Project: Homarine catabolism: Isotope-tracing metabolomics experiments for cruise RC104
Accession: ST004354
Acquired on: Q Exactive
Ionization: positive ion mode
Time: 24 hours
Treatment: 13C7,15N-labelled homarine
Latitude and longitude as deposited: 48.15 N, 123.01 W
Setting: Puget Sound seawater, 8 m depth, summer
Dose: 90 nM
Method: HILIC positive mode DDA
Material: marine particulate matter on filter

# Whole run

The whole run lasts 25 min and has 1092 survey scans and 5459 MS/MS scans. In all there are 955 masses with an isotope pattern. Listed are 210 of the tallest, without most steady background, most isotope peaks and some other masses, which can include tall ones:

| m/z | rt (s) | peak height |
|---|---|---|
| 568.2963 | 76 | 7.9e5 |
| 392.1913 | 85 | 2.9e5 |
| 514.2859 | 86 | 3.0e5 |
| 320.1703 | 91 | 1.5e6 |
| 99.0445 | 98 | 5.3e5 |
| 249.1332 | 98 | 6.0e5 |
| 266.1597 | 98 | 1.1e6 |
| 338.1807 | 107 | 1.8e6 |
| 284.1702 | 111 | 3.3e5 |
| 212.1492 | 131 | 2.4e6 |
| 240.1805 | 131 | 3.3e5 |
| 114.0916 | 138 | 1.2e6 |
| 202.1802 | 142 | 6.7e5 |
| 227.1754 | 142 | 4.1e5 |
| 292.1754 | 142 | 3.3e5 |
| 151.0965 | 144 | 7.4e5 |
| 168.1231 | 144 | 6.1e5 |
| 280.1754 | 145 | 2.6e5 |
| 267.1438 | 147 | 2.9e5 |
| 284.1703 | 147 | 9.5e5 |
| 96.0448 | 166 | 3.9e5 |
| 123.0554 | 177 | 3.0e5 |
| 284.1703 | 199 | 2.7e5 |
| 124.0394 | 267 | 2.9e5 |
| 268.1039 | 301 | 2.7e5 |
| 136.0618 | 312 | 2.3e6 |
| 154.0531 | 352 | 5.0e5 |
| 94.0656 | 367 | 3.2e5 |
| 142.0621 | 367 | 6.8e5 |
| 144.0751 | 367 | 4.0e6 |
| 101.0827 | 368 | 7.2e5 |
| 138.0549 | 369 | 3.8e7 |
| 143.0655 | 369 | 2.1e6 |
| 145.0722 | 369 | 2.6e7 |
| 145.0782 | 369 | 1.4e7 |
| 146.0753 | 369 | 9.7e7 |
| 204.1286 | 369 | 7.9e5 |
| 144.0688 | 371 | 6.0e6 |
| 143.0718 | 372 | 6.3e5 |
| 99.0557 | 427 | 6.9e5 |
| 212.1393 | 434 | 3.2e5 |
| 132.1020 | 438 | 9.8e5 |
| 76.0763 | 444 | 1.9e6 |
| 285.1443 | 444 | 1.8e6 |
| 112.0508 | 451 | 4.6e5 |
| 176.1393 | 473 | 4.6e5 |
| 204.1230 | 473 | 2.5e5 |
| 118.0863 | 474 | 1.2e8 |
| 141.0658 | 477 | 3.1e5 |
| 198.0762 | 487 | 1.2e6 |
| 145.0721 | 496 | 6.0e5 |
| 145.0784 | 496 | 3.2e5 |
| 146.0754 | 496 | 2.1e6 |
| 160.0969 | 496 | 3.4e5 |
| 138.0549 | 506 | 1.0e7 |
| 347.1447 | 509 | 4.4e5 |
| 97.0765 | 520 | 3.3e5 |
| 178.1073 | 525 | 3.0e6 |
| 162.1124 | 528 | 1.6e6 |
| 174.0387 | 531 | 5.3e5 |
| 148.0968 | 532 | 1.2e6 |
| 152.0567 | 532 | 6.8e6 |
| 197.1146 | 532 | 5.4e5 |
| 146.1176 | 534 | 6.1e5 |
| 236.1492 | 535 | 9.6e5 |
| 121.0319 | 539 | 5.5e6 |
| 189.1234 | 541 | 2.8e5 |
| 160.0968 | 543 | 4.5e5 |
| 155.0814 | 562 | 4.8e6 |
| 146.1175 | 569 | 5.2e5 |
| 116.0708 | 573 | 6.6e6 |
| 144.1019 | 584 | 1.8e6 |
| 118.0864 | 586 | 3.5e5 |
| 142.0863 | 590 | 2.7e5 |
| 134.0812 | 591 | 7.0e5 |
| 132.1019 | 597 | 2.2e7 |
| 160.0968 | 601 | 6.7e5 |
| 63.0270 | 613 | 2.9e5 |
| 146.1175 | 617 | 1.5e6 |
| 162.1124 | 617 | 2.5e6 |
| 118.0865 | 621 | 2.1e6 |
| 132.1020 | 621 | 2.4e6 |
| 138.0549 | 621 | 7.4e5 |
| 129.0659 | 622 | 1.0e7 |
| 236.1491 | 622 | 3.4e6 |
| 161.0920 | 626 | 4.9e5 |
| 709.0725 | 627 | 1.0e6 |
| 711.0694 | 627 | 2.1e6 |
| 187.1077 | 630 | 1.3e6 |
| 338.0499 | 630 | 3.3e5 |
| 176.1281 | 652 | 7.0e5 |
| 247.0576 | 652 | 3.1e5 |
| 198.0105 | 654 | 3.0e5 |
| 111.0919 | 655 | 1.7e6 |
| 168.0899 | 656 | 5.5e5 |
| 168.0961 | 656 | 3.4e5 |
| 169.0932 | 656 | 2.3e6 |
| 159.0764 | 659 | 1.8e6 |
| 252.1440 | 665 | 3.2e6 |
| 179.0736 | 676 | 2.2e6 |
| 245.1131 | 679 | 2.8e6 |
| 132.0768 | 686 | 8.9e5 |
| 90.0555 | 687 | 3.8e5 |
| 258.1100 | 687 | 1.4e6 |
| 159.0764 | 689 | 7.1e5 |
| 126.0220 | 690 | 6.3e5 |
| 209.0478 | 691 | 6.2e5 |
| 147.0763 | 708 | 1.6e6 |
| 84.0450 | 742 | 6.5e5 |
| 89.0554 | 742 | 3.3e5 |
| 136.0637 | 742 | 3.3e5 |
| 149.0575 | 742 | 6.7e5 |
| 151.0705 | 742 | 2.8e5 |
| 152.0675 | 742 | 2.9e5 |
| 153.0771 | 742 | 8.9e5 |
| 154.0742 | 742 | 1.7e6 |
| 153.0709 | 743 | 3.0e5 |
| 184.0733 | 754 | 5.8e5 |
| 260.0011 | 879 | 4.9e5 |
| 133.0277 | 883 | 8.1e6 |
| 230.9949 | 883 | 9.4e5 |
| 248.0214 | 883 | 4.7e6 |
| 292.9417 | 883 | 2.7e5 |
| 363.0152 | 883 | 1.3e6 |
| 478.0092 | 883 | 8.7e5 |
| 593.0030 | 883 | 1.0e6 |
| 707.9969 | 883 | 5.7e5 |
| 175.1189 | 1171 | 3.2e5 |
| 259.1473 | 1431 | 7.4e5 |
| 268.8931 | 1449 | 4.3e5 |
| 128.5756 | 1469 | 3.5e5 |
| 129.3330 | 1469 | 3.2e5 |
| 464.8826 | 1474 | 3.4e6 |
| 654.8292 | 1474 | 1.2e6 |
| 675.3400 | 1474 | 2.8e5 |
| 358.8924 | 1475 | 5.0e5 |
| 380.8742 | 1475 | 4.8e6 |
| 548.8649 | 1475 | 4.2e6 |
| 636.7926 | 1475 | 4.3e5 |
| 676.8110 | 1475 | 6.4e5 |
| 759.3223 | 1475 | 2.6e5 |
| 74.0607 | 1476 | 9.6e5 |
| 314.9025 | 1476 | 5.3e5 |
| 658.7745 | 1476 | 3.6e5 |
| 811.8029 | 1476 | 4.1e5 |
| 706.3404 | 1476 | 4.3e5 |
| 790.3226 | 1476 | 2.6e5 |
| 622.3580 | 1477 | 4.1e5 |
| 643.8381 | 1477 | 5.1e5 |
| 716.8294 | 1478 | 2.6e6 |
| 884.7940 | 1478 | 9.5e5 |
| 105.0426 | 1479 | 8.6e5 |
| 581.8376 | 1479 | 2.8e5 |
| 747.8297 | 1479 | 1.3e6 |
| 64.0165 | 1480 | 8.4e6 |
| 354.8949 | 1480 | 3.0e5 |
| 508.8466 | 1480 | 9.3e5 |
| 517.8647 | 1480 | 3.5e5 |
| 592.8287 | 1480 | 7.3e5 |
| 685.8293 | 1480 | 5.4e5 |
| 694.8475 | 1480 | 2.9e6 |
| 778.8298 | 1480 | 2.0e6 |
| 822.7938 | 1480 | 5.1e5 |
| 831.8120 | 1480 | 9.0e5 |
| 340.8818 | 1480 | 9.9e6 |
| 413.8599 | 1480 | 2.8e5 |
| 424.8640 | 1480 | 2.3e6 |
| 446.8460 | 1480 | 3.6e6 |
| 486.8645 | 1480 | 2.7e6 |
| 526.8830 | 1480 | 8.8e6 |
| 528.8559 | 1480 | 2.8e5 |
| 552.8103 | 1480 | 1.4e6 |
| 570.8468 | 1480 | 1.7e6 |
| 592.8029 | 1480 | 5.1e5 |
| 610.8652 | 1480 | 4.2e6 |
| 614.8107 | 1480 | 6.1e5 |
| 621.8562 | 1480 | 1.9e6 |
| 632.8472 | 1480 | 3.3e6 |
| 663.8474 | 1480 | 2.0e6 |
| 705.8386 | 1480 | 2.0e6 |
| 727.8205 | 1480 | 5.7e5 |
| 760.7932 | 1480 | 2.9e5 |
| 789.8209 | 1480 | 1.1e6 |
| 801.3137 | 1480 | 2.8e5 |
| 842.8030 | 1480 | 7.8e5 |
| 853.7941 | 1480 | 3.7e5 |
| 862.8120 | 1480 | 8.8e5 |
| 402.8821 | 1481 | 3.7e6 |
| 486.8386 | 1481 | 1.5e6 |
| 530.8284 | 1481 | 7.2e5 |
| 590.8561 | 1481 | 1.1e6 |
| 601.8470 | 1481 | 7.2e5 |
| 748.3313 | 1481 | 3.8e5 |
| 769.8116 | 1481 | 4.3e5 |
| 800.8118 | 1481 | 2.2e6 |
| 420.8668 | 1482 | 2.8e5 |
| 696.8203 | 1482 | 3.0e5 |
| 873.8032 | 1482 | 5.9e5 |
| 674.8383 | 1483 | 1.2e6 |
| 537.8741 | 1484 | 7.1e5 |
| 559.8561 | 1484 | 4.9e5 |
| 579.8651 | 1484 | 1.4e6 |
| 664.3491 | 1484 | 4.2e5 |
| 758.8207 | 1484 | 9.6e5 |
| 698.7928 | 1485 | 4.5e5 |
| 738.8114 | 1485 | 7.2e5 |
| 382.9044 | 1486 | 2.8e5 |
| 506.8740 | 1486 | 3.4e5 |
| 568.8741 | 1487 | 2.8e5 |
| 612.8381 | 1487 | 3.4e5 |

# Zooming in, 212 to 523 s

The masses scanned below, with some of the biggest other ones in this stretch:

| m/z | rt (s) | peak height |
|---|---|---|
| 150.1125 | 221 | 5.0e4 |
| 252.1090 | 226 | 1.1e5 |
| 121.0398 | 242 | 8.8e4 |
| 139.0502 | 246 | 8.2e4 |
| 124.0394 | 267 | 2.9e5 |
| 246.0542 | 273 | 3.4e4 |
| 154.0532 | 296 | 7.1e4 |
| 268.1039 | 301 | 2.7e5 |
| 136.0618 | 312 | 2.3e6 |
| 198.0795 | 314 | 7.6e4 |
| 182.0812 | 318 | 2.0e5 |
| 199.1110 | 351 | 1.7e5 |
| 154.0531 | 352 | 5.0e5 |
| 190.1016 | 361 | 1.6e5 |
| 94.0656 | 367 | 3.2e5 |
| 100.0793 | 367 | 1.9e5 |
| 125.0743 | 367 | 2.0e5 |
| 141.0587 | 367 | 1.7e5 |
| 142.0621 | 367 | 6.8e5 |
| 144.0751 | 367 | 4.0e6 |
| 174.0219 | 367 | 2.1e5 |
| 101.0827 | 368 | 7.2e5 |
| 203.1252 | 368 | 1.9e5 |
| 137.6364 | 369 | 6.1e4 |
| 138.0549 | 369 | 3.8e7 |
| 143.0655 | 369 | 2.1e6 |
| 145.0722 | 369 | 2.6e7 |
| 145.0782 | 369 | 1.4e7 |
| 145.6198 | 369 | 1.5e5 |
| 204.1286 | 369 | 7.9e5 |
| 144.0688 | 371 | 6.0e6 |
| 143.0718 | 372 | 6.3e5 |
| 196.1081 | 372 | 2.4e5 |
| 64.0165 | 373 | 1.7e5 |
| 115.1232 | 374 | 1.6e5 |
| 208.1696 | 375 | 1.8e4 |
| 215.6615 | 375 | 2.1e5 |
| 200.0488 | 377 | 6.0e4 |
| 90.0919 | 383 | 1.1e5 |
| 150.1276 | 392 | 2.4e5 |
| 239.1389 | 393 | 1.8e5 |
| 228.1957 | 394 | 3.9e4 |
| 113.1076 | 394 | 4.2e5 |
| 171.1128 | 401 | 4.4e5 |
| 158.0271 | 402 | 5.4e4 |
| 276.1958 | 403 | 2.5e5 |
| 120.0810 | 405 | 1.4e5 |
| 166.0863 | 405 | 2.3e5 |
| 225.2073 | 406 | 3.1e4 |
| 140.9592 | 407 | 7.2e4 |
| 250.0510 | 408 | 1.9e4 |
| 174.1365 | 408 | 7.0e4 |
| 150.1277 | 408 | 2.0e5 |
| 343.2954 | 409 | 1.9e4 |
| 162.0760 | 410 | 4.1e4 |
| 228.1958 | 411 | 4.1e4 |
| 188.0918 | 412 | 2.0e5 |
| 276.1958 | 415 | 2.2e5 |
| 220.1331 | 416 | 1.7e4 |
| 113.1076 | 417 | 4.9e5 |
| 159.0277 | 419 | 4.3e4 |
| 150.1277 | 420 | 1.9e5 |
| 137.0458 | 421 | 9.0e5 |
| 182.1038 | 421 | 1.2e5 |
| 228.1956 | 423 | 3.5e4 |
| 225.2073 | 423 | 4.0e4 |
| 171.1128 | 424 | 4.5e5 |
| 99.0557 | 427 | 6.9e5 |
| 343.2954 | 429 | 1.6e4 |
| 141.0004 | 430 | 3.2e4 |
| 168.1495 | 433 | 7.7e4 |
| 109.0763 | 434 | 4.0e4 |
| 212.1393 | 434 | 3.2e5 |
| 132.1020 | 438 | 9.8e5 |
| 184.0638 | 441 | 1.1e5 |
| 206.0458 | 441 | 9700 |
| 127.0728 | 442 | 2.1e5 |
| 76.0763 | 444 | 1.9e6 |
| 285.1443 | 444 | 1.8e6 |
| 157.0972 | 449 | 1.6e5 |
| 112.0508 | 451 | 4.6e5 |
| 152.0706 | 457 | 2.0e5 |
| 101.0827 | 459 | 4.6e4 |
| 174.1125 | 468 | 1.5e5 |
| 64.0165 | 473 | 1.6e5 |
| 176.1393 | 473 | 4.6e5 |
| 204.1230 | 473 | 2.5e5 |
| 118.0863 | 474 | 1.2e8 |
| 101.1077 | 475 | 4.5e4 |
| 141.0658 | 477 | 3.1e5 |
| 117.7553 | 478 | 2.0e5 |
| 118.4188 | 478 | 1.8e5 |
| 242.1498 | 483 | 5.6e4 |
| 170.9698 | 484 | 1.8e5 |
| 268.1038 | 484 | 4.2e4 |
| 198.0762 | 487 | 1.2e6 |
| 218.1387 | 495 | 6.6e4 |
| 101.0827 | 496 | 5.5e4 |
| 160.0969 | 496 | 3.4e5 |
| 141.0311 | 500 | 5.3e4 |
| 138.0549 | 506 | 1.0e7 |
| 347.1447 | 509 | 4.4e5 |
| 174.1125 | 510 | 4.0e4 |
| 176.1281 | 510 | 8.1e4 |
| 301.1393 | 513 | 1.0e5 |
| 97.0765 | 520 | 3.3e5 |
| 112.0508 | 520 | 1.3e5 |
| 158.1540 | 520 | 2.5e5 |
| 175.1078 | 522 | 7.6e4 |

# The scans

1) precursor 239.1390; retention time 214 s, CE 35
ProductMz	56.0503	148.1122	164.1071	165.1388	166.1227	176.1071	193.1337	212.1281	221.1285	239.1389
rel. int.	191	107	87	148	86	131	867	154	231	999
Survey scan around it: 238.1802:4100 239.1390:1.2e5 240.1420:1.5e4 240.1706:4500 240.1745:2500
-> The ion is C12H19N2O3+. (p = 0.98).
Assigned peaks:
  56.0503 C3H6N+ (loss of C9H13NO3)
  148.1122 C10H14N+ (loss of C2H5NO3)
  164.1071 C10H14NO+ (loss of C2H5NO2)
  165.1388 C10H17N2+ (loss of C2H2O3)
  166.1227 C10H16NO+ (loss of C2H3NO2)
  176.1071 C11H14NO+ (loss of CH5NO2)
  193.1337 C11H17N2O+ (loss of CH2O2)
  212.1281 C11H18NO3+ (loss of HCN)
  221.1285 C12H17N2O2+ (loss of H2O)
  239.1389 precursor
Structure candidates for C12H18N2O3 [M+H]+, most likely first:
  O=C(O)C1C2CNCC(C2)C2CCCC(=O)N21 4%
  2-amino-6-(2-formyl-5-methylpyrrol-1-yl)hexanoic acid, Cc1ccc(C=O)n1CCCCC(N)C(=O)O (in silico) 4%
  O=C(O)C1CC2(CN1)CC1(CCCC1)NC2=O 3%
  none of these 89%

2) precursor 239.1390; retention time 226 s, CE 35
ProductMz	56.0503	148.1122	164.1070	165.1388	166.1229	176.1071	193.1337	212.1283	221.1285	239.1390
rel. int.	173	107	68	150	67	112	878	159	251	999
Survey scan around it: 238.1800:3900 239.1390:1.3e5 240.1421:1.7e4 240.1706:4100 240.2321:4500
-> The ion is C12H19N2O3+. (p = 0.98).
Assigned peaks:
  56.0503 C3H6N+ (loss of C9H13NO3)
  148.1122 C10H14N+ (loss of C2H5NO3)
  164.1070 C10H14NO+ (loss of C2H5NO2)
  165.1388 C10H17N2+ (loss of C2H2O3)
  166.1229 C10H16NO+ (loss of C2H3NO2)
  176.1071 C11H14NO+ (loss of CH5NO2)
  193.1337 C11H17N2O+ (loss of CH2O2)
  212.1283 C11H18NO3+ (loss of HCN)
  221.1285 C12H17N2O2+ (loss of H2O)
  239.1390 precursor

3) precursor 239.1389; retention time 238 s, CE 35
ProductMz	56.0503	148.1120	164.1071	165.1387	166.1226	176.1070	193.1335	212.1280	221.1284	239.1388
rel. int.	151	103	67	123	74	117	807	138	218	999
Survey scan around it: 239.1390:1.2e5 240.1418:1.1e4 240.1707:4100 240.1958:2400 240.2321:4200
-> The ion is C12H19N2O3+. (p = 0.98). Class: Carboxylic acids and derivatives.
Assigned peaks:
  56.0503 C3H6N+ (loss of C9H13NO3)
  148.1120 C10H14N+ (loss of C2H5NO3)
  164.1071 C10H14NO+ (loss of C2H5NO2)
  165.1387 C10H17N2+ (loss of C2H2O3)
  166.1226 C10H16NO+ (loss of C2H3NO2)
  176.1070 C11H14NO+ (loss of CH5NO2)
  193.1335 C11H17N2O+ (loss of CH2O2)
  212.1280 C11H18NO3+ (loss of HCN)
  221.1284 C12H17N2O2+ (loss of H2O)
  239.1388 precursor

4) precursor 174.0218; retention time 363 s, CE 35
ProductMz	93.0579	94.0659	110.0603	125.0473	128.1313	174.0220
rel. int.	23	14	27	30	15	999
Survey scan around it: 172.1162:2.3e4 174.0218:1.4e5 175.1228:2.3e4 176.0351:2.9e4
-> C6H8NO3S+; most likely C6H7NO3S as [M+H]+. No structure assigned. (p = 0.98).
Assigned peaks:
  93.0579 C6H7N+•
  94.0659 C6H8N+ (loss of SO3)
  110.0603 C6H8NO+ (loss of O2S)
  125.0473 C6H7NO2+•
  174.0220 precursor
Structure candidates, most likely first:
  6-methylpyridine-3-sulfonic acid, Cc1ccc(S(=O)(=O)O)cn1 as [M+H]+ 10%
  Metanilic acid, Nc1cccc(S(=O)(=O)O)c1 as [M+H]+ 8%
  Sulfanilic acid, Nc1ccc(S(=O)(=O)O)cc1 as [M+H]+ 6%
  1-methylpyridin-1-ium-4-sulfonic acid, C[n+]1ccc(S(=O)(=O)O)cc1 as [M]+ 4%
  none of these 72%

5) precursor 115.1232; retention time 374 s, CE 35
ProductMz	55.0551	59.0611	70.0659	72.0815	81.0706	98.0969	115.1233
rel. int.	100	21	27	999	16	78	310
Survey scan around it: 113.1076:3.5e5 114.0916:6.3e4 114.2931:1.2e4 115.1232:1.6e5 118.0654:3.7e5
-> C6H15N2+; most likely C6H14N2 as [M+H]+. No structure assigned. (p = 0.74).
Assigned peaks:
  55.0551 C4H7+ (loss of C2H8N2)
  72.0815 C4H10N+ (loss of C2H5N)
  98.0969 C6H12N+ (loss of NH3)
  115.1233 precursor
Structure candidates for C6H14N2 [M+H]+, most likely first:
  2,4,5-trimethylimidazolidine, CC1NC(C)C(C)N1 5%
  2-methyl-1,3-diazepane, CC1NCCCCN1 4%
  N'-ethenylbutane-1,4-diamine, C=CNCCCCN 4%
  2-(aziridin-1-yl)-2-methylpropan-1-amine, CC(C)(CN)N1CC1 3%
  none of these 84%

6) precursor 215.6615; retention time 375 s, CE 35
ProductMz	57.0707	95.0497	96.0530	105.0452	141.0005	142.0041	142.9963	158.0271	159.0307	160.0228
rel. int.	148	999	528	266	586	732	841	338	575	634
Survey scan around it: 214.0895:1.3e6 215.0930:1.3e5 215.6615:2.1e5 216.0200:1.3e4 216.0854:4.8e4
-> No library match. Formula: undetermined.

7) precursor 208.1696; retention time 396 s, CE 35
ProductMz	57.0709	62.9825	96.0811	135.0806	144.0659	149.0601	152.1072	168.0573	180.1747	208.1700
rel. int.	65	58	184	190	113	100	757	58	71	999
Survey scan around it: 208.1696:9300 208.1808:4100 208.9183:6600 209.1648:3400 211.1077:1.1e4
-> The ion is C13H22NO+. (p = 0.98).
Assigned peaks:
  57.0709 C4H9+ (loss of C9H13NO)
  96.0811 C6H10N+ (loss of C7H12O)
  135.0806 C9H11O+ (loss of C4H11N)
  152.1072 C9H14NO+ (loss of C4H8)
  180.1747 C12H22N+ (loss of CO)
  208.1700 precursor
Structure candidates for C13H21NO [M+H]+, most likely first:
  4-[2-(tert-butylamino)ethyl]-2-methylphenol, Cc1cc(CCNC(C)(C)C)ccc1O 10%
  4-[3-(tert-butylamino)propyl]phenol, CC(C)(C)NCCCc1ccc(O)cc1 6%
  none of these 84%

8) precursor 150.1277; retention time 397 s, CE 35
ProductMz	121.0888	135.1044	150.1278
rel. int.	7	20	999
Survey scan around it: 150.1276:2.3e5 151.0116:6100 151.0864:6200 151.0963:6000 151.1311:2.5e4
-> The ion is C10H16N+. (p = 1.00).
Assigned peaks:
  121.0888 C8H11N+•
  135.1044 C9H13N+•
  150.1278 precursor

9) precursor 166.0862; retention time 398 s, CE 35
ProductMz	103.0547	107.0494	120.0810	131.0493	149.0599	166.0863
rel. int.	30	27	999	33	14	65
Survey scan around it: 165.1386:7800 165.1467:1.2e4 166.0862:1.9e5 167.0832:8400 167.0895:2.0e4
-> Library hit: Phenylalanine; C9H11NO2; [M+H]+; NC(Cc1ccccc1)C(=O)O. Compound class: Organic acids and derivatives > Carboxylic acids and derivatives.
Assigned peaks:
  103.0547 C8H7+ (loss of CH5NO2)
  107.0494 C7H7O+ (loss of C2H5NO)
  120.0810 C8H10N+ (loss of CH2O2)
  131.0493 C9H7O+ (loss of H2O + NH3)
  149.0599 C9H9O2+ (loss of NH3)
  166.0863 precursor

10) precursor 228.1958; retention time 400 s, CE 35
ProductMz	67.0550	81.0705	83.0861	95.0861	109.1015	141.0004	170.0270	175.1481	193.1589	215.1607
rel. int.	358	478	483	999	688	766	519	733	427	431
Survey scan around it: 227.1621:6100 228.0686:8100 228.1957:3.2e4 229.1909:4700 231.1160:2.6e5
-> The ion is C13H26NO2+. (p = 1.00).
Assigned peaks:
  67.0550 C5H7+ (loss of C8H19NO2)
  81.0705 C6H9+ (loss of C7H17NO2)
  83.0861 C6H11+ (loss of C7H15NO2)
  95.0861 C7H11+ (loss of C6H15NO2)
  109.1015 C8H13+ (loss of C5H13NO2)
  175.1481 C13H19+ (loss of 2 H2O + NH3)
  193.1589 C13H21O+ (loss of H2O + NH3)

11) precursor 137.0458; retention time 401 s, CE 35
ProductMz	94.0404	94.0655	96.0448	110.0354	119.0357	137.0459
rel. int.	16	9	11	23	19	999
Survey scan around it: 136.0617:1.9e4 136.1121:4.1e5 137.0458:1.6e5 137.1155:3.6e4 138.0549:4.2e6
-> C5H5N4O+; most likely C5H4N4O as [M+H]+. No structure assigned. (p = 0.96).
Assigned peaks:
  94.0404 C4H4N3+ (loss of HNCO)
  110.0354 C4H4N3O+ (loss of HCN)
  119.0357 C5H3N4+ (loss of H2O)
  137.0459 precursor
Structure candidates for C5H4N4O [M+H]+, most likely first:
  Hypoxanthine, Oc1ncnc2nc[nH]c12 41%
  Allopurinol, Oc1ncnc2n[nH]cc12 9%
  none of these 50%

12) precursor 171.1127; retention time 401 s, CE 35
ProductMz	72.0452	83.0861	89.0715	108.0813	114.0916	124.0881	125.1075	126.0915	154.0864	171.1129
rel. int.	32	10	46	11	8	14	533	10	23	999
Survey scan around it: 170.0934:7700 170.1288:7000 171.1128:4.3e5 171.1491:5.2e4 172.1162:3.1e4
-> C8H15N2O2+; most likely C8H14N2O2 as [M+H]+. No structure assigned. (p = 0.85). Class: Carboxylic acids and derivatives.
Assigned peaks:
  72.0452 C3H6NO+ (loss of C5H9NO)
  89.0715 C3H9N2O+ (loss of C5H6O)
  125.1075 C7H13N2+ (loss of CH2O2)
  154.0864 C8H12NO2+ (loss of NH3)
  171.1129 precursor

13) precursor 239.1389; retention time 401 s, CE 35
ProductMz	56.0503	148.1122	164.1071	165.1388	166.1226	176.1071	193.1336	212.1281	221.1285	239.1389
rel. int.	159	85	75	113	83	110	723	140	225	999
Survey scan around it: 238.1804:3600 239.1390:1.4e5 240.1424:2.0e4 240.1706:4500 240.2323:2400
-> The ion is C12H19N2O3+. (p = 0.98). Class: Carboxylic acids and derivatives.
Assigned peaks:
  56.0503 C3H6N+ (loss of C9H13NO3)
  148.1122 C10H14N+ (loss of C2H5NO3)
  164.1071 C10H14NO+ (loss of C2H5NO2)
  165.1388 C10H17N2+ (loss of C2H2O3)
  166.1226 C10H16NO+ (loss of C2H3NO2)
  176.1071 C11H14NO+ (loss of CH5NO2)
  193.1336 C11H17N2O+ (loss of CH2O2)
  212.1281 C11H18NO3+ (loss of HCN)
  221.1285 C12H17N2O2+ (loss of H2O)
  239.1389 precursor

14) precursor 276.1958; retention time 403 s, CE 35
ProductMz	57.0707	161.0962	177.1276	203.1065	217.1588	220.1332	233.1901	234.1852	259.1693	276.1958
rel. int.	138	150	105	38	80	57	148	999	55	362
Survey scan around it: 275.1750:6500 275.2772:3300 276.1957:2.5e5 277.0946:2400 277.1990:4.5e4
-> The ion is C17H26NO2+. (p = 0.93).
Assigned peaks:
  57.0707 C4H9+
  161.0962 C11H13O+ (loss of C6H13NO)
  177.1276 C12H17O+ (loss of C5H9NO)
  217.1588 C15H21O+ (loss of C2H5NO)
  220.1332 C13H18NO2+ (loss of C4H8)
  233.1901 C16H25O+ (loss of HNCO)
  234.1852 C15H24NO+ (loss of C2H2O)
  259.1693 C17H23O2+ (loss of NH3)
  276.1958 precursor
Structure candidates for C17H25NO2 [M+H]+, most likely first:
  CC(C)(C)c1cc(C2CC(=O)N2)cc(C(C)(C)C)c1O (in silico) 10%
  3-(3,5-ditert-butyl-2-hydroxyphenyl)prop-2-enamide, CC(C)(C)c1cc(C=CC(N)=O)c(O)c(C(C)(C)C)c1 3%
  none of these 87%

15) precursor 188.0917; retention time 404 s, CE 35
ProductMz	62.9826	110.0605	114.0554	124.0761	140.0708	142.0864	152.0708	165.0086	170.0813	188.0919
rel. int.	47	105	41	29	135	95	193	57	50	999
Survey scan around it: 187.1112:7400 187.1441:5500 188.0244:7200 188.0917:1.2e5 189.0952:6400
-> C8H14NO4+; most likely C8H13NO4 as [M+H]+. No structure assigned. (p = 0.82).
Assigned peaks:
  110.0605 C6H8NO+ (loss of C2H6O3)
  114.0554 C5H8NO2+ (loss of C3H6O2)
  124.0761 C7H10NO+ (loss of CH2O2 + H2O)
  140.0708 C7H10NO2+ (loss of CH4O2)
  142.0864 C7H12NO2+ (loss of CH2O2)
  152.0708 C8H10NO2+ (loss of 2 H2O)
  170.0813 C8H12NO3+ (loss of H2O)
  188.0919 precursor
Structure candidates for C8H13NO4 [M+H]+, most likely first:
  COC1=C(N)CC(O)(CO)CC1=O 48%
  none of these 52%

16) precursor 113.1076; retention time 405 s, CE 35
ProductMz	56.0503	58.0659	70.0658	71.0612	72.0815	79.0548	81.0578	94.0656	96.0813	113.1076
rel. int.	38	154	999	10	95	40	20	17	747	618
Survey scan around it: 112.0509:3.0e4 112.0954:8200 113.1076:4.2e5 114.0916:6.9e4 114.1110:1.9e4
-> C6H13N2+; most likely C6H12N2 as [M+H]+. No structure assigned. (p = 0.96).
Assigned peaks:
  58.0659 C3H8N+ (loss of C3H5N)
  70.0658 C4H8N+ (loss of C2H5N)
  72.0815 C4H10N+ (loss of C2H3N)
  96.0813 C6H10N+ (loss of NH3)
  113.1076 precursor

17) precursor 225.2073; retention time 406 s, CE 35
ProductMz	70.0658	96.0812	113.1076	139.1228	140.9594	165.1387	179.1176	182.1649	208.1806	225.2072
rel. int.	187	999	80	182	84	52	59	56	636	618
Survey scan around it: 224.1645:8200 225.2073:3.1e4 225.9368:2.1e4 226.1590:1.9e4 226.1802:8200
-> C12H25N4+; most likely C12H24N4 as [M+H]+. No structure assigned. (p = 0.91).
Assigned peaks:
  70.0658 C4H8N+ (loss of C8H17N3)
  96.0812 C6H10N+ (loss of C6H15N3)
  113.1076 C6H13N2+ (loss of C6H12N2)
  139.1228 C8H15N2+ (loss of C4H10N2)
  165.1387 C10H17N2+ (loss of C2H8N2)
  182.1649 C10H20N3+ (loss of C2H5N)
  208.1806 C12H22N3+ (loss of NH3)
  225.2072 precursor
Structure candidates for C12H24N4 [M+H]+, most likely first:
  CC1CC2NC(C)NC3NC(C)CC(N1)C23 14%
  5,12-dimethyl-1,4,8,11-tetrazacyclotetradeca-4,11-diene, CC1=NCCNCCC(C)=NCCNCC1 10%
  CC1CC2NC(C)CC3NC(C)CC(N1)N32 4%
  none of these 72%

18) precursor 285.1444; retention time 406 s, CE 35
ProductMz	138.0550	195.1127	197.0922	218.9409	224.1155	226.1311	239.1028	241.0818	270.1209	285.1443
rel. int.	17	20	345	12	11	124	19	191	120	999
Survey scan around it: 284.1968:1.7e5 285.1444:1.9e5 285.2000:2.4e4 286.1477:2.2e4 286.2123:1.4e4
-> Putatively Palythene (C13H20N2O5, [M+H]+): CC=CNC1=C(OC)C(=NCC(=O)O)CC(O)(CO)C1 The isomer CCC=NC1=C(OC)C(=NCC(=O)O)CC(O)(CO)C1 fits about as well.
Assigned peaks:
  138.0550 C7H8NO2+ (loss of C6H13NO3)
  195.1127 C10H15N2O2+ (loss of C3H6O3)
  197.0922 C9H13N2O3+ (loss of C4H8O2)
  226.1311 C11H18N2O3+•
  239.1028 C11H15N2O4+ (loss of C2H6O)
  241.0818 C10H13N2O5+ (loss of C3H8)
  270.1209 C12H18N2O5+•
  285.1443 precursor

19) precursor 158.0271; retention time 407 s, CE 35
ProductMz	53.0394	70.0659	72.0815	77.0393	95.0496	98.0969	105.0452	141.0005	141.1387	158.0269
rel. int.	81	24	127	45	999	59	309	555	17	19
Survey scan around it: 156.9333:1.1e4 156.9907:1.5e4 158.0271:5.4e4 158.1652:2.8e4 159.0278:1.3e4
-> Level 2: Benzenesulfonamide | C6H7NO2S | [M+H]+ | N=S(=O)(O)c1ccccc1.
Assigned peaks:
  53.0394 C4H5+ (loss of C2H3NO2S)
  77.0393 C6H5+ phenyl
  95.0496 C6H7O+ (loss of HNOS)
  141.0005 C6H5O2S+ (loss of NH3)
  158.0269 precursor

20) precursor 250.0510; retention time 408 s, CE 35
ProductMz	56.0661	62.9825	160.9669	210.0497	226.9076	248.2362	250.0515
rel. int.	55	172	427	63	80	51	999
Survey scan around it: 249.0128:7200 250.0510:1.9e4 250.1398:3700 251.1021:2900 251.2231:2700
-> The ion is C7H17KNO4S+. This ion alone may not settle the call. (p = 0.98).
Assigned peaks:
  160.9669 C3H6KO3S+ (loss of C4H11NO)
  250.0515 precursor

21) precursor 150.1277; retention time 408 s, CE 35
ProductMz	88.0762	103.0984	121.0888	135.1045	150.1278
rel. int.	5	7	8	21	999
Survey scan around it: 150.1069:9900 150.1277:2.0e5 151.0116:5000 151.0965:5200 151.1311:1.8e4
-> The ion is C10H16N+. (p = 0.98).
Assigned peaks:
  121.0888 C8H11N+•
  135.1045 C9H13N+•
  150.1278 precursor

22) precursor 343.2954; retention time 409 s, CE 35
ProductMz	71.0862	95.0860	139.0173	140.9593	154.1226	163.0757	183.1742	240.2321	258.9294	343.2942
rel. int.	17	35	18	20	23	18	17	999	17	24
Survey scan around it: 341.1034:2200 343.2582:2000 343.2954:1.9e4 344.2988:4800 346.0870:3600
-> The ion is C19H39N2O3+. (p = 1.00). Class: Carboxylic acids and derivatives.
Assigned peaks:
  240.2321 C15H30NO+ (loss of C4H9NO2)
  343.2942 precursor

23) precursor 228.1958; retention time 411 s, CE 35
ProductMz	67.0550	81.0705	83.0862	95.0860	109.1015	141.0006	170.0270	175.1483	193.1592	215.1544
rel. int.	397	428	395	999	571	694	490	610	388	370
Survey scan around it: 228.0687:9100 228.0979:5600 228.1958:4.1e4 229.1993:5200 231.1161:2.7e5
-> The ion is C13H26NO2+. (p = 1.00).
Assigned peaks:
  67.0550 C5H7+ (loss of C8H19NO2)
  81.0705 C6H9+ (loss of C7H17NO2)
  83.0862 C6H11+ (loss of C7H15NO2)
  95.0860 C7H11+ (loss of C6H15NO2)
  109.1015 C8H13+ (loss of C5H13NO2)
  175.1483 C13H19+ (loss of 2 H2O + NH3)
  193.1592 C13H21O+ (loss of H2O + NH3)

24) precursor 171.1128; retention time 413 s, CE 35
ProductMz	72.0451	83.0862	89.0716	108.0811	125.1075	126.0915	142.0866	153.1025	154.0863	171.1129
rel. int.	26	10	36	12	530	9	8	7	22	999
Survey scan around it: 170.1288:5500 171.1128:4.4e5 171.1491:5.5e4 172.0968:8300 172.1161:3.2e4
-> C8H15N2O2+; most likely C8H14N2O2 as [M+H]+. No structure assigned. (p = 0.85). Class: Carboxylic acids and derivatives.
Assigned peaks:
  72.0451 C3H6NO+ (loss of C5H9NO)
  89.0716 C3H9N2O+ (loss of C5H6O)
  125.1075 C7H13N2+ (loss of CH2O2)
  154.0863 C8H12NO2+ (loss of NH3)
  171.1129 precursor

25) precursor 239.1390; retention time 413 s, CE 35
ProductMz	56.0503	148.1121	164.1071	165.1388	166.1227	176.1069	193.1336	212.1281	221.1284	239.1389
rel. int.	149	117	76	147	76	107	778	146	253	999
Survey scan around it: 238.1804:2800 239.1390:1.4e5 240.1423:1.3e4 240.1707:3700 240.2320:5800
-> The ion is C12H19N2O3+. (p = 0.98). Class: Carboxylic acids and derivatives.
Assigned peaks:
  56.0503 C3H6N+ (loss of C9H13NO3)
  148.1121 C10H14N+ (loss of C2H5NO3)
  164.1071 C10H14NO+ (loss of C2H5NO2)
  165.1388 C10H17N2+ (loss of C2H2O3)
  166.1227 C10H16NO+ (loss of C2H3NO2)
  176.1069 C11H14NO+ (loss of CH5NO2)
  193.1336 C11H17N2O+ (loss of CH2O2)
  212.1281 C11H18NO3+ (loss of HCN)
  221.1284 C12H17N2O2+ (loss of H2O)
  239.1389 precursor
Structure candidates for C12H18N2O3 [M+H]+, most likely first:
  O=C(O)C1C2CNCC(C2)C2CCCC(=O)N21 4%
  2-amino-6-(2-formyl-5-methylpyrrol-1-yl)hexanoic acid, Cc1ccc(C=O)n1CCCCC(N)C(=O)O (in silico) 4%
  O=C(O)C1CC2(CN1)CC1(CCCC1)NC2=O 3%
  none of these 89%

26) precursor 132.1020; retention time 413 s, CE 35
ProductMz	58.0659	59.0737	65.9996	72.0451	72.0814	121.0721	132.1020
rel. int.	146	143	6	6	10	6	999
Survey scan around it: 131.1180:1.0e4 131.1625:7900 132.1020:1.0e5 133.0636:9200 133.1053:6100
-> The ion is C6H14NO2+. (p = 1.00).
Assigned peaks:
  58.0659 C3H8N+ (loss of C3H6O2)
  72.0451 C3H6NO+ (loss of C3H8O)
  72.0814 C4H10N+ (loss of C2H4O2)
  132.1020 precursor
Structure candidates for C6H13NO2 [M+H]+, most likely first:
  Alanine betaine, CC(C(=O)[O-])[N+](C)(C)C 27%
  none of these 73%

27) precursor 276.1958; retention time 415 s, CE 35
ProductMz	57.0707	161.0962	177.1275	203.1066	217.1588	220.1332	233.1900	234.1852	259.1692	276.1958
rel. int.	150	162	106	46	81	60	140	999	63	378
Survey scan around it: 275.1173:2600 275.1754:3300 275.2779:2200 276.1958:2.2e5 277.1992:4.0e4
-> The ion is C17H26NO2+. (p = 0.93).
Assigned peaks:
  57.0707 C4H9+
  161.0962 C11H13O+ (loss of C6H13NO)
  177.1275 C12H17O+ (loss of C5H9NO)
  203.1066 C13H15O2+ (loss of C4H11N)
  217.1588 C15H21O+ (loss of C2H5NO)
  220.1332 C13H18NO2+ (loss of C4H8)
  233.1900 C16H25O+ (loss of HNCO)
  234.1852 C15H24NO+ (loss of C2H2O)
  259.1692 C17H23O2+ (loss of NH3)
  276.1958 precursor
Structure candidates for C17H25NO2 [M+H]+, most likely first:
  CC(C)(C)c1cc(C2CC(=O)N2)cc(C(C)(C)C)c1O (in silico) 10%
  3-(3,5-ditert-butyl-2-hydroxyphenyl)prop-2-enamide, CC(C)(C)c1cc(C=CC(N)=O)c(O)c(C(C)(C)C)c1 3%
  none of these 87%

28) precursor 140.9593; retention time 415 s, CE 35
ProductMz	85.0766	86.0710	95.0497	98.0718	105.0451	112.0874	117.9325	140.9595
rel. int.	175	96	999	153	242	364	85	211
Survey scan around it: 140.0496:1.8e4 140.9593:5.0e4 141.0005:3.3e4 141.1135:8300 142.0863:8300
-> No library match. Formula: undetermined. The spectrum may be mixed.

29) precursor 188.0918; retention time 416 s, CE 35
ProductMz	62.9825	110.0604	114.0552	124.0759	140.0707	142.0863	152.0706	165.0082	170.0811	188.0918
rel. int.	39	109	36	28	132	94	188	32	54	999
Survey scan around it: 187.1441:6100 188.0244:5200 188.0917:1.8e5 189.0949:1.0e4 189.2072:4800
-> C8H14NO4+; most likely C8H13NO4 as [M+H]+. No structure assigned. (p = 0.83).
Assigned peaks:
  110.0604 C6H8NO+ (loss of C2H6O3)
  114.0552 C5H8NO2+ (loss of C3H6O2)
  124.0759 C7H10NO+ (loss of CH2O2 + H2O)
  140.0707 C7H10NO2+ (loss of CH4O2)
  142.0863 C7H12NO2+ (loss of CH2O2)
  152.0706 C8H10NO2+ (loss of 2 H2O)
  170.0811 C8H12NO3+ (loss of H2O)
  188.0918 precursor
Structure candidates for C8H13NO4 [M+H]+, most likely first:
  COC1=C(N)CC(O)(CO)CC1=O 48%
  none of these 52%

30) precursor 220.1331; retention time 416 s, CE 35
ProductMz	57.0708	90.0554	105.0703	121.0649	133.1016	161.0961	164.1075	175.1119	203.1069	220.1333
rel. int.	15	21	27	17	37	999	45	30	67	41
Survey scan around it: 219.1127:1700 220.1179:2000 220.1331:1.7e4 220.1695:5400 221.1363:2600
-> The ion is C13H18NO2+. (p = 0.98).
Assigned peaks:
  161.0961 C11H13O+ (loss of C2H5NO)
  164.1075 C10H14NO+ (loss of C3H4O)
  203.1069 C13H15O2+ (loss of NH3)
  220.1333 precursor

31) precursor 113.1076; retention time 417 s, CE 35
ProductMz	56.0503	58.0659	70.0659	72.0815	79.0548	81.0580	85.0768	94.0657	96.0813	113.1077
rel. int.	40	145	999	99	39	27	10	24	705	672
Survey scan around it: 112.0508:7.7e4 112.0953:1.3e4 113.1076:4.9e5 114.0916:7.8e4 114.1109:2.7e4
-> C6H13N2+; most likely C6H12N2 as [M+H]+. No structure assigned. (p = 0.96).
Assigned peaks:
  56.0503 C3H6N+ (loss of C3H7N)
  58.0659 C3H8N+ (loss of C3H5N)
  70.0659 C4H8N+ (loss of C2H5N)
  72.0815 C4H10N+ (loss of C2H3N)
  96.0813 C6H10N+ (loss of NH3)
  113.1077 precursor

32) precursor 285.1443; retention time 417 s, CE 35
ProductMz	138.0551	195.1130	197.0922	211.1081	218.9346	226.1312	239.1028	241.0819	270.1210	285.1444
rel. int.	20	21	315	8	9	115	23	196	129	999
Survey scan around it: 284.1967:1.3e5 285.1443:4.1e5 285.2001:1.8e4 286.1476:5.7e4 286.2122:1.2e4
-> Putatively Palythene (C13H20N2O5, [M+H]+): COC1=C(NC=CC)CC(O)(CO)CC1=NCC(=O)O The spectrum does not separate it from CCC=NC1=C(OC)C(=NCC(=O)O)CC(O)(CO)C1.
Assigned peaks:
  138.0551 C7H8NO2+ (loss of C6H13NO3)
  195.1130 C10H15N2O2+ (loss of C3H6O3)
  197.0922 C9H13N2O3+ (loss of C4H8O2)
  226.1312 C11H18N2O3+•
  239.1028 C11H15N2O4+ (loss of C2H6O)
  241.0819 C10H13N2O5+ (loss of C3H8)
  270.1210 C12H18N2O5+•
  285.1444 precursor

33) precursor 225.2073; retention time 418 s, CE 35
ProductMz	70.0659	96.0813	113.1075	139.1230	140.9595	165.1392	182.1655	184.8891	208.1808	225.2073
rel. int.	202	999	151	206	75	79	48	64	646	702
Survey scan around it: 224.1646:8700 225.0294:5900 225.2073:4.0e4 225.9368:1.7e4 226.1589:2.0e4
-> C12H25N4+; most likely C12H24N4 as [M+H]+. No structure assigned. (p = 0.91).
Assigned peaks:
  70.0659 C4H8N+ (loss of C8H17N3)
  96.0813 C6H10N+ (loss of C6H15N3)
  113.1075 C6H13N2+ (loss of C6H12N2)
  139.1230 C8H15N2+ (loss of C4H10N2)
  165.1392 C10H17N2+ (loss of C2H8N2)
  182.1655 C10H20N3+ (loss of C2H5N)
  208.1808 C12H22N3+ (loss of NH3)
  225.2073 precursor
Structure candidates for C12H24N4 [M+H]+, most likely first:
  CC1CC2NC(C)NC3NC(C)CC(N1)C23 14%
  5,12-dimethyl-1,4,8,11-tetrazacyclotetradeca-4,11-diene, CC1=NCCNCCC(C)=NCCNCC1 10%
  CC1CC2NC(C)CC3NC(C)CC(N1)N32 4%
  none of these 72%

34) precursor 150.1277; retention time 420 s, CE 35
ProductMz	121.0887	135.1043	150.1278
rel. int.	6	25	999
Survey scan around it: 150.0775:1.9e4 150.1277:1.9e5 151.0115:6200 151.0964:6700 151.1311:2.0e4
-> The ion is C10H16N+. (p = 1.00).
Assigned peaks:
  121.0887 C8H11N+•
  135.1043 C9H13N+•
  150.1278 precursor

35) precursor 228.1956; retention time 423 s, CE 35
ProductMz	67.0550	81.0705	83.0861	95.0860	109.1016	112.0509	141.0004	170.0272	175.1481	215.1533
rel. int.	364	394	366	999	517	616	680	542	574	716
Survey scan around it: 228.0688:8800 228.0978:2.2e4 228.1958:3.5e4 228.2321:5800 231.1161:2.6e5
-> The ion is C13H26NO2+. (p = 1.00).
Assigned peaks:
  67.0550 C5H7+ (loss of C8H19NO2)
  81.0705 C6H9+ (loss of C7H17NO2)
  83.0861 C6H11+ (loss of C7H15NO2)
  95.0860 C7H11+ (loss of C6H15NO2)
  109.1016 C8H13+ (loss of C5H13NO2)
  175.1481 C13H19+ (loss of 2 H2O + NH3)

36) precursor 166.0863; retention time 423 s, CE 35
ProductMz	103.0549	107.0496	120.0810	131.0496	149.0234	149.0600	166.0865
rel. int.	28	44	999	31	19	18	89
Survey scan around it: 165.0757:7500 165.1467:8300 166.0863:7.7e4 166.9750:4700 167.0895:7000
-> C9H11NO2, seen as [M+H]+; assigned to Phenylalanine, NC(Cc1ccccc1)C(=O)O. (p = 0.93). Class: Carboxylic acids and derivatives.
Assigned peaks:
  107.0496 C7H7O+ (loss of C2H5NO)
  120.0810 C8H10N+ phenylalanine immonium
  166.0865 precursor
Structure candidates for C9H11NO2 [M+H]+, most likely first:
  Phenylalanine, NC(Cc1ccccc1)C(=O)O 93%
  none of these 7%

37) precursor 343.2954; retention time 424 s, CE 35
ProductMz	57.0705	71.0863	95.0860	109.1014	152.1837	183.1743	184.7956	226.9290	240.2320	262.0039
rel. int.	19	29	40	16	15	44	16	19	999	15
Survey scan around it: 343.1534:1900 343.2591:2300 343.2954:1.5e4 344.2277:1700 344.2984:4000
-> The ion is C19H39N2O3+. (p = 1.00). Class: Carboxylic acids and derivatives.
Assigned peaks:
  95.0860 C7H11+
  183.1743 C12H23O+ (loss of C7H16N2O2)
  240.2320 C15H30NO+ (loss of C4H9NO2)

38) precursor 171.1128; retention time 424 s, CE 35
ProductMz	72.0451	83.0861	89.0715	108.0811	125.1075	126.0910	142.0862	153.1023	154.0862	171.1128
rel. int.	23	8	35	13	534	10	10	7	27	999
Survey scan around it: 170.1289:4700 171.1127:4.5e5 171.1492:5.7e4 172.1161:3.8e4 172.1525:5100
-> The ion is C8H15N2O2+. (p = 0.99).
Assigned peaks:
  72.0451 C3H6NO+ (loss of C5H9NO)
  89.0715 C3H9N2O+ (loss of C5H6O)
  125.1075 C7H13N2+ (loss of CH2O2)
  154.0862 C8H12NO2+ (loss of NH3)
  171.1128 precursor

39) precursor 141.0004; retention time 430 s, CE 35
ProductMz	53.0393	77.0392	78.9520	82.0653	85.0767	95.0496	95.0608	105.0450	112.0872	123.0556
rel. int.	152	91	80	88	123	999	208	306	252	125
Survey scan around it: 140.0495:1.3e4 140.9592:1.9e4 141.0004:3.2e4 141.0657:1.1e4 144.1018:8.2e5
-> The ion is C6H5O2S+. The spectrum may be mixed.

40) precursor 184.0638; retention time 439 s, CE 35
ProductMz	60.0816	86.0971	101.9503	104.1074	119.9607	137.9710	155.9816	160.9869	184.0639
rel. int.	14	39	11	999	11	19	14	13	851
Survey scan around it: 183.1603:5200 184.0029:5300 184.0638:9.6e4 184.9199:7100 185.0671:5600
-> The ion is C5H14NO4S+. (p = 1.00). Class: Organic sulfuric acids and derivatives.
Assigned peaks:
  104.1074 C5H14NO+ (loss of SO3)
  184.0639 precursor

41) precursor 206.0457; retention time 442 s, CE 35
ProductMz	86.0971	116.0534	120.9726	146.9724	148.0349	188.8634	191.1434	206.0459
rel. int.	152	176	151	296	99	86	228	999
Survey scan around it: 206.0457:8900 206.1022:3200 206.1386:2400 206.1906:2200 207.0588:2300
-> Tentatively choline sulfate, C[N+](C)(C)CCOS(=O)(=O)[O-] (C5H13NO4S, [M+Na]+). (p = 0.58) The spectrum may be mixed.
Assigned peaks:
  86.0971 C5H12N+ (loss of HNaO4S)
  146.9724 C2H4NaO4S+ (loss of C3H9N)
  206.0459 precursor
Structure candidates for C5H13NO4S [M+Na]+, most likely first:
  choline sulfate, C[N+](C)(C)CCOS(=O)(=O)[O-] 58%
  none of these 42%

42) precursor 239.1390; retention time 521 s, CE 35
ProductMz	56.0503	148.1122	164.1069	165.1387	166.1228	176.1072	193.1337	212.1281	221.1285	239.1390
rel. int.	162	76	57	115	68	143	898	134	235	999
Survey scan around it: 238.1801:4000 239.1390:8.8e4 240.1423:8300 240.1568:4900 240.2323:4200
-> The ion is C12H19N2O3+. (p = 0.98). Class: Carboxylic acids and derivatives.
Assigned peaks:
  56.0503 C3H6N+ (loss of C9H13NO3)
  148.1122 C10H14N+ (loss of C2H5NO3)
  164.1069 C10H14NO+ (loss of C2H5NO2)
  165.1387 C10H17N2+ (loss of C2H2O3)
  166.1228 C10H16NO+ (loss of C2H3NO2)
  176.1072 C11H14NO+ (loss of CH5NO2)
  193.1337 C11H17N2O+ (loss of CH2O2)
  212.1281 C11H18NO3+ (loss of HCN)
  221.1285 C12H17N2O2+ (loss of H2O)
  239.1390 precursor

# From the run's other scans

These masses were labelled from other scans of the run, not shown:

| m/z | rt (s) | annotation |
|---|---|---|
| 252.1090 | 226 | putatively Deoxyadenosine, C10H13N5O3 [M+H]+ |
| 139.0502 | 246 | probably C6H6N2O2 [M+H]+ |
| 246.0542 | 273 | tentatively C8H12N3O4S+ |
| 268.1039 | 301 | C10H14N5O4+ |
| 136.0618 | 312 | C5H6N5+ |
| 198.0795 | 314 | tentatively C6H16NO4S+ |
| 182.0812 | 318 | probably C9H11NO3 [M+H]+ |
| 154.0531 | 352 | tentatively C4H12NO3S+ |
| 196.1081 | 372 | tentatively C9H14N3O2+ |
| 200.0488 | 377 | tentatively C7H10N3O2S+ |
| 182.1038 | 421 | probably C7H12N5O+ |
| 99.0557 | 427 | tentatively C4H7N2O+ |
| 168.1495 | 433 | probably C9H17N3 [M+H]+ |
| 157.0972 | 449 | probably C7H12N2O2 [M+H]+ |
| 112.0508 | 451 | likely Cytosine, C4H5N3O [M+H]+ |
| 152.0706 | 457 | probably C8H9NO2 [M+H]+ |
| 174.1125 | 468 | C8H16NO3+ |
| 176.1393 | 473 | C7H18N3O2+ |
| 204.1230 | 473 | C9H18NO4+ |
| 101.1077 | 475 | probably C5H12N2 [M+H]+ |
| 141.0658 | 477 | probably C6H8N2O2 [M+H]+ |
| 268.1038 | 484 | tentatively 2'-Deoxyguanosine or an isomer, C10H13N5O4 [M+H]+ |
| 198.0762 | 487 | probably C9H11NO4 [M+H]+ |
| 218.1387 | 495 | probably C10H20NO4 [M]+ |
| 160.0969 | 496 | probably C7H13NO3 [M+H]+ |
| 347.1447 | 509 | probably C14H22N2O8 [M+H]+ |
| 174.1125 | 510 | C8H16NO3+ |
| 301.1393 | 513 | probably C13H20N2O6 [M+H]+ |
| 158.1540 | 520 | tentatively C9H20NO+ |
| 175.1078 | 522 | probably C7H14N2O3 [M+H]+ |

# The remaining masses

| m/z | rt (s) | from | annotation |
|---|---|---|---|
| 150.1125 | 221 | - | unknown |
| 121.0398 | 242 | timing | probably [M+H-H2O]+ of the molecule that gives 139.0502 (C6H6N2O2) |
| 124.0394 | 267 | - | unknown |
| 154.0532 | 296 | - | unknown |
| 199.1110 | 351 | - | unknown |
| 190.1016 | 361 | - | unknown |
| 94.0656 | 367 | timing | probably an in-source fragment of the molecule that gives 174.0219 (C6H7NO3S) |
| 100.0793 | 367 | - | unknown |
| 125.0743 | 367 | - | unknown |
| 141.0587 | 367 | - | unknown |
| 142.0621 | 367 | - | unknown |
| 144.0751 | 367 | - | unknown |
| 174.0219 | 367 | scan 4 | probably C6H7NO3S [M+H]+ |
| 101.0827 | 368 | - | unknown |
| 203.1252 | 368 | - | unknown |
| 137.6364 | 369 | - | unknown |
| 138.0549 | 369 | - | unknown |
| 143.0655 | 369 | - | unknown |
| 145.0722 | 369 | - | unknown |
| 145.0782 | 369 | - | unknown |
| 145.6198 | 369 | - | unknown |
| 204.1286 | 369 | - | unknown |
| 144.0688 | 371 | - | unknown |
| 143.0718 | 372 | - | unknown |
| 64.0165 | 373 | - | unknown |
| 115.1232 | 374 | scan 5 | probably C6H14N2 [M+H]+ |
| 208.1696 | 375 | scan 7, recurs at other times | C13H22NO+ (perhaps background, or a peak's tail) |
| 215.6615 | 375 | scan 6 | unknown |
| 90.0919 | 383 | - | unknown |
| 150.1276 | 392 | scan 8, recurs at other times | C10H16N+ (perhaps background, or a peak's tail) |
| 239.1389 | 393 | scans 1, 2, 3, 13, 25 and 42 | C12H19N2O3+ |
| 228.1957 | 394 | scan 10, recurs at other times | C13H26NO2+ (perhaps background, or a peak's tail) |
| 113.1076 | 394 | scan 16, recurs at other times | probably C6H12N2 [M+H]+ (perhaps background, or a peak's tail) |
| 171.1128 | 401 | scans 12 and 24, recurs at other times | probably C8H14N2O2 [M+H]+ (perhaps background, or a peak's tail) |
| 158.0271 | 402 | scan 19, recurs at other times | putatively Benzenesulfonamide, C6H7NO2S [M+H]+ (perhaps background, or a peak's tail) |
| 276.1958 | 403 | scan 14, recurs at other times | C17H26NO2+ (perhaps background, or a peak's tail) |
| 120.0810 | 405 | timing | probably an in-source fragment of the molecule that gives 166.0863 (putatively Phenylalanine) |
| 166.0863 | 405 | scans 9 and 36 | putatively Phenylalanine, C9H11NO2 [M+H]+ |
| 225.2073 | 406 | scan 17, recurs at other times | probably C12H24N4 [M+H]+ (perhaps background, or a peak's tail) |
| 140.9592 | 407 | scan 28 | unknown |
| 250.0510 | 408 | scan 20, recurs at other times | probably C7H17KNO4S+ (perhaps background, or a peak's tail) |
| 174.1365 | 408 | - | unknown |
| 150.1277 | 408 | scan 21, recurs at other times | C10H16N+ (perhaps background, or a peak's tail) |
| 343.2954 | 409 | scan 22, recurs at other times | C19H39N2O3+ (perhaps background, or a peak's tail) |
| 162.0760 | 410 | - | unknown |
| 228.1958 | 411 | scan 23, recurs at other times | C13H26NO2+ (perhaps background, or a peak's tail) |
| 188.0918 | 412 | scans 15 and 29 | probably C8H13NO4 [M+H]+ |
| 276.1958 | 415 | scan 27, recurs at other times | C17H26NO2+ (perhaps background, or a peak's tail) |
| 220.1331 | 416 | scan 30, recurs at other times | C13H18NO2+ (perhaps background, or a peak's tail) |
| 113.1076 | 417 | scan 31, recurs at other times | probably C6H12N2 [M+H]+ (perhaps background, or a peak's tail) |
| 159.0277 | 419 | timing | probably [M+Na]+ of the molecule that gives 137.0458 (C5H4N4O) |
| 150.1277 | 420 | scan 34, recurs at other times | C10H16N+ (perhaps background, or a peak's tail) |
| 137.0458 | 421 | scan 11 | probably C5H4N4O [M+H]+ |
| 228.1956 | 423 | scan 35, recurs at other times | C13H26NO2+ (perhaps background, or a peak's tail) |
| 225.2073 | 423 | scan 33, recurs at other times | probably C12H24N4 [M+H]+ (perhaps background, or a peak's tail) |
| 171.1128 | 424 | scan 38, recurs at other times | C8H15N2O2+ (perhaps background, or a peak's tail) |
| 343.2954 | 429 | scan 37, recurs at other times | C19H39N2O3+ (perhaps background, or a peak's tail) |
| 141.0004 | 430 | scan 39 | probably C6H5O2S+ (the spectrum may be mixed) |
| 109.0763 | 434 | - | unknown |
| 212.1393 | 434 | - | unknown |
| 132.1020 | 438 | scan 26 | C6H14NO2+ |
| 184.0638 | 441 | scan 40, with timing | probably [M+H]+ of the molecule that gives 206.0458 (tentatively choline sulfate) |
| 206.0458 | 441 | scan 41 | tentatively choline sulfate, C5H13NO4S [M+Na]+ (the spectrum may be mixed) |
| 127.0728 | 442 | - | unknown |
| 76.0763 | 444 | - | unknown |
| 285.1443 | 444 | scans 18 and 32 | putatively Palythene or an isomer, C13H20N2O5 [M+H]+ |
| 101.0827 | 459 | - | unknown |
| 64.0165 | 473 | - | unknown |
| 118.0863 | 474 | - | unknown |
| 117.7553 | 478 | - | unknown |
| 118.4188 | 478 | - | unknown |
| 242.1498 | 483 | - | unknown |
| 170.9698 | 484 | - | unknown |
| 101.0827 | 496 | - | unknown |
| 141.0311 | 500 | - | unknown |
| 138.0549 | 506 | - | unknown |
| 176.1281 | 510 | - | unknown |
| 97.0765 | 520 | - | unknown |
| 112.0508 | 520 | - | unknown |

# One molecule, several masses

- At 246 s, 2 masses probably come from one molecule, C6H6N2O2: 139.0502 [M+H]+ and 121.0398 [M+H-H2O]+.
- At 367 s, 2 masses probably come from one molecule, C6H7NO3S: 174.0219 [M+H]+ and 94.0656 fragment.
- At 405 s, 2 masses probably come from one molecule, putatively Phenylalanine (C9H11NO2): 166.0863 [M+H]+ and 120.0810 fragment.
- At 421 s, 2 masses probably come from one molecule, C5H4N4O: 137.0458 [M+H]+ and 159.0277 [M+Na]+.
- At 441 s, 2 masses probably come from one molecule, tentatively choline sulfate (C5H13NO4S): 206.0458 [M+Na]+ and 184.0638 [M+H]+.